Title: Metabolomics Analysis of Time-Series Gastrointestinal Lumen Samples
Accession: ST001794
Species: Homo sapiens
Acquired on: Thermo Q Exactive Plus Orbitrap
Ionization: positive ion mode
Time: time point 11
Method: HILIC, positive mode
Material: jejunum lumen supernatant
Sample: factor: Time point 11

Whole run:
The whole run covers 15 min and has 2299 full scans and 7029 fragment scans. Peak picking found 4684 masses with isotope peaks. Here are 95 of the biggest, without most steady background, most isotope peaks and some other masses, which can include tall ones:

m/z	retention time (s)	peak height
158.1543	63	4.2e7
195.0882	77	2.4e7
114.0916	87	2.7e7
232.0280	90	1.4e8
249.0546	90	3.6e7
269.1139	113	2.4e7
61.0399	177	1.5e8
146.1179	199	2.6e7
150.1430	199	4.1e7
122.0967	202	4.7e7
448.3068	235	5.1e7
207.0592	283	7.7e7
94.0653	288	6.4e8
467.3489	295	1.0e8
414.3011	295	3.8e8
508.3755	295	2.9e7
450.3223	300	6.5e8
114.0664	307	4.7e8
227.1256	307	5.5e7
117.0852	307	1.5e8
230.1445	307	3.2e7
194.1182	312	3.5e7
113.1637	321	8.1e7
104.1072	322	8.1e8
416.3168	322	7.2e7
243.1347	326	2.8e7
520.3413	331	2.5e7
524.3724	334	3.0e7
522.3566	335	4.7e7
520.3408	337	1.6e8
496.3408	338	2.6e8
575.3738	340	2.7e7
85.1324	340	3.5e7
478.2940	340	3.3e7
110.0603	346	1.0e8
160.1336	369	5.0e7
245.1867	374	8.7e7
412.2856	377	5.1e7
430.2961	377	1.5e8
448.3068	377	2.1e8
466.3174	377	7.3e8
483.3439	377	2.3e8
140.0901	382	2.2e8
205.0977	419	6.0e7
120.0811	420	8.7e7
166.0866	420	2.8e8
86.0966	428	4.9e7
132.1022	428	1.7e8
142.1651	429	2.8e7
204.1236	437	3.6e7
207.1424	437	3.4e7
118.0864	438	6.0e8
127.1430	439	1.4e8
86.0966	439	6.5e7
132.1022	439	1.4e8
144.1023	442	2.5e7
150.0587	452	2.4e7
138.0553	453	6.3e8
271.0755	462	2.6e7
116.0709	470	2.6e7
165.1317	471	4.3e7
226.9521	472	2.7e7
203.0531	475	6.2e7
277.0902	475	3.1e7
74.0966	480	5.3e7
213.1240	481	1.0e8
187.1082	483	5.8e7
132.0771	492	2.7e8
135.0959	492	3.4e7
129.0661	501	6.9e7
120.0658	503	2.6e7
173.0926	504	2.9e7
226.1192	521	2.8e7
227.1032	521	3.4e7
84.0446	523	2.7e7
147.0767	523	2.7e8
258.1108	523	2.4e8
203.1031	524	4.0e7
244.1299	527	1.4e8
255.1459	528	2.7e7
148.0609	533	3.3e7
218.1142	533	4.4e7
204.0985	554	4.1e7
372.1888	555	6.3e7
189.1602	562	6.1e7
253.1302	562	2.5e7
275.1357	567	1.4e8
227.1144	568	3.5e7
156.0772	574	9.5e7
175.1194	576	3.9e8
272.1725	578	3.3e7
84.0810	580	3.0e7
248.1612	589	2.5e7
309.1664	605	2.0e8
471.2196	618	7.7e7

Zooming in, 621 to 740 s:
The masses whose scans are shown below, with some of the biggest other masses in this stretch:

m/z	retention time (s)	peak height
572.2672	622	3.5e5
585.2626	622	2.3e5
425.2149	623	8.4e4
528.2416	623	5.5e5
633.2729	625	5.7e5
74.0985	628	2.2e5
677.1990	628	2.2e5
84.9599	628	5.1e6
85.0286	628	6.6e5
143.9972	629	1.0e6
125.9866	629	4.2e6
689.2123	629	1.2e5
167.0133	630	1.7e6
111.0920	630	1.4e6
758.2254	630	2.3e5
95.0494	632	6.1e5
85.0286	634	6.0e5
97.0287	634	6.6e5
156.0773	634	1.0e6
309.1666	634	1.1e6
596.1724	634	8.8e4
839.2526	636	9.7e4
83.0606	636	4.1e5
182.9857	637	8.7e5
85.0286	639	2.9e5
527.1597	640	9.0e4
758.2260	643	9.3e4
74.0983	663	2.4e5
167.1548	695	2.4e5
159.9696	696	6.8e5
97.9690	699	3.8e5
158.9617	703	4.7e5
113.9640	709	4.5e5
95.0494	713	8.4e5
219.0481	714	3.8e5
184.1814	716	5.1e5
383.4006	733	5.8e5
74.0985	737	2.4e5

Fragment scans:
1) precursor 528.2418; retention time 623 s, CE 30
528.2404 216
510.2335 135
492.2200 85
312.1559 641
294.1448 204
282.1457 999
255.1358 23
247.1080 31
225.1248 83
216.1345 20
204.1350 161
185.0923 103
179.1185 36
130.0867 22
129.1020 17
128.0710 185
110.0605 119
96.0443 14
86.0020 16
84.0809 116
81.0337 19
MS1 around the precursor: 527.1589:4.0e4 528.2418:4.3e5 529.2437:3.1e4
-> Losses from the precursor: C12H20O10 to 204.1350. Small ions: 128.0710 C6H10NO2+, 110.0605 C6H8NO+, 84.0809 C5H10N+.

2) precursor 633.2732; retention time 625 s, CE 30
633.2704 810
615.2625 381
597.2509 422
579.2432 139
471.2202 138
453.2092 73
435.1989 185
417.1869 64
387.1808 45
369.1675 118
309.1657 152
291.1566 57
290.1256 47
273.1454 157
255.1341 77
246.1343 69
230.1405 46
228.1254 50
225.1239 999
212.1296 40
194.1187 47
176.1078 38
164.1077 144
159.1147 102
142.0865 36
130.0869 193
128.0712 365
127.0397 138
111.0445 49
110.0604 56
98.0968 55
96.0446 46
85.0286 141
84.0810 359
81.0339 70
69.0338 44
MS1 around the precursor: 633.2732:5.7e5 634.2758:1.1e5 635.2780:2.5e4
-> Ion C24H45N2O17+, likely [M+H]+ of C24H44N2O17; structure open. Estimated probability 0.92.
Peaks:
- 633.2704 = precursor
- 615.2625 = C24H43N2O16+ loss of H2O
- 597.2509 = C24H41N2O15+ loss of 2 H2O
- 471.2202 = C18H35N2O12+
- 453.2092 = C18H33N2O11+
- 435.1989 = C18H31N2O10+
- 309.1657 = C12H25N2O7+
- 291.1566 = C12H23N2O6+
- 273.1454 = C12H21N2O5+
- 255.1341 = C12H19N2O4+
- 246.1343 = C11H20NO5+
- 225.1239 = C11H17N2O3+
- 212.1296 = C11H18NO3+
- 194.1187 = C11H16NO2+
- 164.1077 = C10H14NO+
- 130.0869 = C6H12NO2+
- 128.0712 = C6H10NO2+
- 127.0397 = C6H7O3+
- 111.0445 = C6H7O2+
- 110.0604 = C6H8NO+
- 98.0968 = C6H12N+
- 96.0446 = C5H6NO+
- 85.0286 = C4H5O2+
- 84.0810 = C5H10N+
- 81.0339 = C5H5O+
- 69.0338 = C4H5O+

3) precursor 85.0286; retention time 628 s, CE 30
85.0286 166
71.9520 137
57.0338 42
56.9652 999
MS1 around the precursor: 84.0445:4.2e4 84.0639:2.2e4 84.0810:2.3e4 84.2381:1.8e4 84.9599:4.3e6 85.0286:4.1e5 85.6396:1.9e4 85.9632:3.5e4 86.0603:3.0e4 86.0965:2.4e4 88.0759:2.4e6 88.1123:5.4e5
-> Ion C4H5O2+, likely [M+H]+ of C4H4O2; structure open. Some main peaks are unassigned, so the spectrum may be mixed. The spectrum may be mixed.

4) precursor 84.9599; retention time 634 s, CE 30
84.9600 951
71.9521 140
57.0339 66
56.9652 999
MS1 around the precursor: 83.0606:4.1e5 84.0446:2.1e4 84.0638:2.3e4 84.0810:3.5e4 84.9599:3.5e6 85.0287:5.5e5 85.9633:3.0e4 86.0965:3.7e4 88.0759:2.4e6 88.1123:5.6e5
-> Reads as inorganic or metal-containing ion. Estimated probability 0.80.

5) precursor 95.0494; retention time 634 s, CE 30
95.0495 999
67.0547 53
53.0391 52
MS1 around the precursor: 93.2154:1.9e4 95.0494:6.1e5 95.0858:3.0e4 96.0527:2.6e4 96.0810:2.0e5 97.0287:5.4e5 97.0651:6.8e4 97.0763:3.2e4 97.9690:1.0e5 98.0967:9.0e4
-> Ion C6H7O+, likely [M+H]+ of C6H6O; structure open. Estimated probability 0.86.
Peaks:
- 95.0495 = precursor
- 67.0547 = C5H7+ loss of CO
- 53.0391 = C4H5+ loss of C2H2O
Chance of each structure for C6H6O [M+H]+:
- 0.41 Phenol, Oc1ccccc1
- 0.04 bicyclo[2.2.0]hex-5-en-2-one, O=C1CC2C=CC12
- 0.55 none of these

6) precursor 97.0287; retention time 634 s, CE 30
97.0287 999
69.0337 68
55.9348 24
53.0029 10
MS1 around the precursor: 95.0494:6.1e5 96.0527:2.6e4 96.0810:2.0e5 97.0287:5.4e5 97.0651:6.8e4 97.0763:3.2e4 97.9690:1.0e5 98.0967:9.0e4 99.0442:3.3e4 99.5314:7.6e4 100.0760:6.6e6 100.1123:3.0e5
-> Ion C5H5O2+, likely [M+H]+ of C5H4O2; structure open. Estimated probability 0.77.
Peaks:
- 97.0287 = precursor
- 69.0337 = C4H5O+ loss of CO
- 53.0029 = C3HO+ loss of C2H4O
Chance of each structure for C5H4O2 [M+H]+:
- 0.37 Furfural, O=Cc1ccco1
- 0.03 2-methyl-3-oxocyclopropene-1-carbaldehyde, Cc1c(C=O)c1=O
- 0.60 none of these

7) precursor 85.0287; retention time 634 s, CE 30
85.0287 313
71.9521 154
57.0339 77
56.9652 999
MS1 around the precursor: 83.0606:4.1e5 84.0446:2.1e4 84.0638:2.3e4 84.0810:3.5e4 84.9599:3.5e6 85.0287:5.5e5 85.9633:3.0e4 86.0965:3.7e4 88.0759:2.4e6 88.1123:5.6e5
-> Composition C4H5O2+; not identified further. This scan alone may not settle the call. The spectrum may be mixed.

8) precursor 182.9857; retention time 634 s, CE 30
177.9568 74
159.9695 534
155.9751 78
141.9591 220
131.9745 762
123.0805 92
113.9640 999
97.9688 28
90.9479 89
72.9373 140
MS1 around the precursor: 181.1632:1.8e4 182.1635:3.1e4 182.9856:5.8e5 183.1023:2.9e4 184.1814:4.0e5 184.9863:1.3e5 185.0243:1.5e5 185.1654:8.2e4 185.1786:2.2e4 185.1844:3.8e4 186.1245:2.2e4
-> Reads as inorganic or metal-containing ion. Estimated probability 0.80.

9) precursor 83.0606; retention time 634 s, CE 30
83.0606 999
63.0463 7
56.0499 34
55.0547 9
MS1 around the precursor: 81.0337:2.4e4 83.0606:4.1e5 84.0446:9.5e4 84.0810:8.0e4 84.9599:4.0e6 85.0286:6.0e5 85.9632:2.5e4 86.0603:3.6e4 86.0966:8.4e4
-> Ion C4H7N2+, likely [M+H]+ of C4H6N2; structure open. Estimated probability 0.90.
Peaks:
- 83.0606 = precursor
- 56.0499 = C3H6N+ loss of HCN
Chance of each structure for C4H6N2 [M+H]+:
- 0.33 Fomepizole, Cc1cn[nH]c1
- 0.05 1-Methylimidazole, Cn1ccnc1
- 0.05 4-methylimidazole, Cc1cnc[nH]1
- 0.57 none of these

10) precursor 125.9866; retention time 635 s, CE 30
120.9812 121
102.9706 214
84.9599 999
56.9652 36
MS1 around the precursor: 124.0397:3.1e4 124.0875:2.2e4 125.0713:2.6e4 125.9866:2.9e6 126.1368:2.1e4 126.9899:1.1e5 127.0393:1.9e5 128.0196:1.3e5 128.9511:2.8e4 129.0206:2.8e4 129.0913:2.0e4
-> Likely calcium adduct ion: CaC3H4NO2+. Estimated probability 0.65.

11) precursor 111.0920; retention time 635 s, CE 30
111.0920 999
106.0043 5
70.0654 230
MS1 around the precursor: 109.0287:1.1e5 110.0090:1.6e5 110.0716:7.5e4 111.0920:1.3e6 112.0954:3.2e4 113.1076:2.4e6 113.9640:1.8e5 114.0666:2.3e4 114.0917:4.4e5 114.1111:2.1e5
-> Composition C6H11N2+; not identified further. This scan alone may not settle the call. Estimated probability 0.96.
Peaks:
- 111.0920 = precursor
- 70.0654 = C4H8N+ loss of C2H3N

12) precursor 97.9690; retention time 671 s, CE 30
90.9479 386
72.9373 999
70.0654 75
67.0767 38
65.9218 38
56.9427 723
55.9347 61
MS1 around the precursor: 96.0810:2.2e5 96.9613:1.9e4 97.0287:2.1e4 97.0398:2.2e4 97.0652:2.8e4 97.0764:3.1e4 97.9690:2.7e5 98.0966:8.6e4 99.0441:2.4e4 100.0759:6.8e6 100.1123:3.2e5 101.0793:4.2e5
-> Reads as inorganic or metal-containing ion. Estimated probability 0.80.

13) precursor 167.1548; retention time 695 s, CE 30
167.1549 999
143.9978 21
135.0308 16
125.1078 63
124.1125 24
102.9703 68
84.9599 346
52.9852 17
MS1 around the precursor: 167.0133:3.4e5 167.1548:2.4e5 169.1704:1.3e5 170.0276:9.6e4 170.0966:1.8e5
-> Composition C10H19N2+; not identified further. This ion alone may not settle the call. The spectrum may be mixed.

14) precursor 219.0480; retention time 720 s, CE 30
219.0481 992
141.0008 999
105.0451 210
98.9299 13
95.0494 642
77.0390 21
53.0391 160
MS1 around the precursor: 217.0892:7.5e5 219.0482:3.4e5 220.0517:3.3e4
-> Composition C12H11O2S+; not identified further. Estimated probability 1.00. Likely class: Benzene and substituted derivatives.
Peaks:
- 219.0481 = precursor
- 141.0008 = C6H5O2S+ loss of C6H6
- 95.0494 = C6H7O+
- 53.0391 = C4H5+

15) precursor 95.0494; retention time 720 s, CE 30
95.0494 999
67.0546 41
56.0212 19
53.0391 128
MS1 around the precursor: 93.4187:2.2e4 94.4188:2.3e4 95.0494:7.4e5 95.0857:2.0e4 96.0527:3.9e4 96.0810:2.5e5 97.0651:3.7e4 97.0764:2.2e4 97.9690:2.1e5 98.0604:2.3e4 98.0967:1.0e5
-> Composition C6H7O+; not identified further. Estimated probability 0.97.
Peaks:
- 95.0494 = precursor
- 67.0546 = C5H7+ loss of CO
- 53.0391 = C4H5+ loss of C2H2O

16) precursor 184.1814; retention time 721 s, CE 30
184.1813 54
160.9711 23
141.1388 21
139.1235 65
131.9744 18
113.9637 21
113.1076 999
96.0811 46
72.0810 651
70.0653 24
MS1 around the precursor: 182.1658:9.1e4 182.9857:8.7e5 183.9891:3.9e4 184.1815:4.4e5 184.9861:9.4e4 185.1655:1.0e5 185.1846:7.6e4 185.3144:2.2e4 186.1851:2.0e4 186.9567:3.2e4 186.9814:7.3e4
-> Composition C10H22N3+; not identified further. Estimated probability 1.00.
Peaks:
- 184.1813 = precursor
- 139.1235 = C8H15N2+ loss of C2H7N
- 113.1076 = C6H13N2+ loss of C4H9N
- 96.0811 = C6H10N+ loss of C4H12N2
- 72.0810 = C4H10N+

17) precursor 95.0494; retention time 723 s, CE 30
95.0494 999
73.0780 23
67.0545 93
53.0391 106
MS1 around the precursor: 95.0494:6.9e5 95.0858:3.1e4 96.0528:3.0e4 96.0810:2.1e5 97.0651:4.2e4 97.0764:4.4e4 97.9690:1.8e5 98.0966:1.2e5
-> Composition C6H7O+; not identified further. Estimated probability 0.97.
Peaks:
- 95.0494 = precursor
- 67.0545 = C5H7+ loss of CO
- 53.0391 = C4H5+ loss of C2H2O
Chance of each structure:
- 0.06 2-ethynylbut-3-enal, C#CC(C=C)C=O as [M+H]+
- 0.04 5-Methylfurfuryl alcohol, Cc1ccc(CO)o1 as [M+H-H2O]+
- 0.90 none of these

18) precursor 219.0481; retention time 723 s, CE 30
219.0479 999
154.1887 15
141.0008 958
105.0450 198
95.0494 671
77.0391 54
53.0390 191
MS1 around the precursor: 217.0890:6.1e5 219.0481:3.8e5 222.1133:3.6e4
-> Composition C12H11O2S+; not identified further. Estimated probability 1.00. Likely class: Benzene and substituted derivatives.
Peaks:
- 219.0479 = precursor
- 141.0008 = C6H5O2S+ loss of C6H6
- 95.0494 = C6H7O+
- 77.0391 = C6H5+
- 53.0390 = C4H5+

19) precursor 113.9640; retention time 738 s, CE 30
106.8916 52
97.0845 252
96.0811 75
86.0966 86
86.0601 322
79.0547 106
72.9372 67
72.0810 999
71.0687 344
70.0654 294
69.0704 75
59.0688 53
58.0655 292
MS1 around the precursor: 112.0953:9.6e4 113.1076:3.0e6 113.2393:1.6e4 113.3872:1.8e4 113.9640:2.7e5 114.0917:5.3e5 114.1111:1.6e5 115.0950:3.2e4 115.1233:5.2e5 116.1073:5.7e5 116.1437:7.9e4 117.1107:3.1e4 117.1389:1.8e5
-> No annotation. The spectrum may be mixed.

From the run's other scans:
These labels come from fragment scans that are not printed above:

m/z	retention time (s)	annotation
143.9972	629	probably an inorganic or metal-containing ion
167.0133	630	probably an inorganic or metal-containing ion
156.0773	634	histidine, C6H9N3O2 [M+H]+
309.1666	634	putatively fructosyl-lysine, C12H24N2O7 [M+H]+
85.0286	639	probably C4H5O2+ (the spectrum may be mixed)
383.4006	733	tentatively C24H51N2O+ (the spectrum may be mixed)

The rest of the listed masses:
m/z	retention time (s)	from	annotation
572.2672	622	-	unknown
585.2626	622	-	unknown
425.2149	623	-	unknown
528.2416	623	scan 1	unknown
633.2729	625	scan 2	probably C24H44N2O17 [M+H]+
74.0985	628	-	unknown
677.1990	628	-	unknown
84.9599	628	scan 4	probably an inorganic or metal-containing ion
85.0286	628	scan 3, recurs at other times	probably C4H4O2 [M+H]+ (the spectrum may be mixed) (perhaps background, or a peak's tail)
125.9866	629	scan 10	probably a calcium adduct ion
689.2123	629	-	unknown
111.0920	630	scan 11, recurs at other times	probably C6H11N2+ (perhaps background, or a peak's tail)
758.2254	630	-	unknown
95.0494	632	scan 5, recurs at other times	probably C6H6O [M+H]+ (perhaps background, or a peak's tail)
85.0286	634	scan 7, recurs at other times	probably C4H5O2+ (the spectrum may be mixed) (perhaps background, or a peak's tail)
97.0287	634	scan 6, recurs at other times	probably C5H4O2 [M+H]+ (perhaps background, or a peak's tail)
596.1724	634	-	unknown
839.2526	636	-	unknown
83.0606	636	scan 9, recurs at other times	probably C4H6N2 [M+H]+ (perhaps background, or a peak's tail)
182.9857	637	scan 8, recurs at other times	probably an inorganic or metal-containing ion (perhaps background, or a peak's tail)
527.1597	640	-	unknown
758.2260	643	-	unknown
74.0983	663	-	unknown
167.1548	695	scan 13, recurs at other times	probably C10H19N2+ (the spectrum may be mixed) (perhaps background, or a peak's tail)
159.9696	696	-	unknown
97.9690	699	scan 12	probably an inorganic or metal-containing ion
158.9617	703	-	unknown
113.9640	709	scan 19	unknown
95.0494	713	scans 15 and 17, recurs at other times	C6H7O+ (perhaps background, or a peak's tail)
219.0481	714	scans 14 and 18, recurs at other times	C12H11O2S+ (perhaps background, or a peak's tail)
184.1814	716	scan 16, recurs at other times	C10H22N3+ (perhaps background, or a peak's tail)
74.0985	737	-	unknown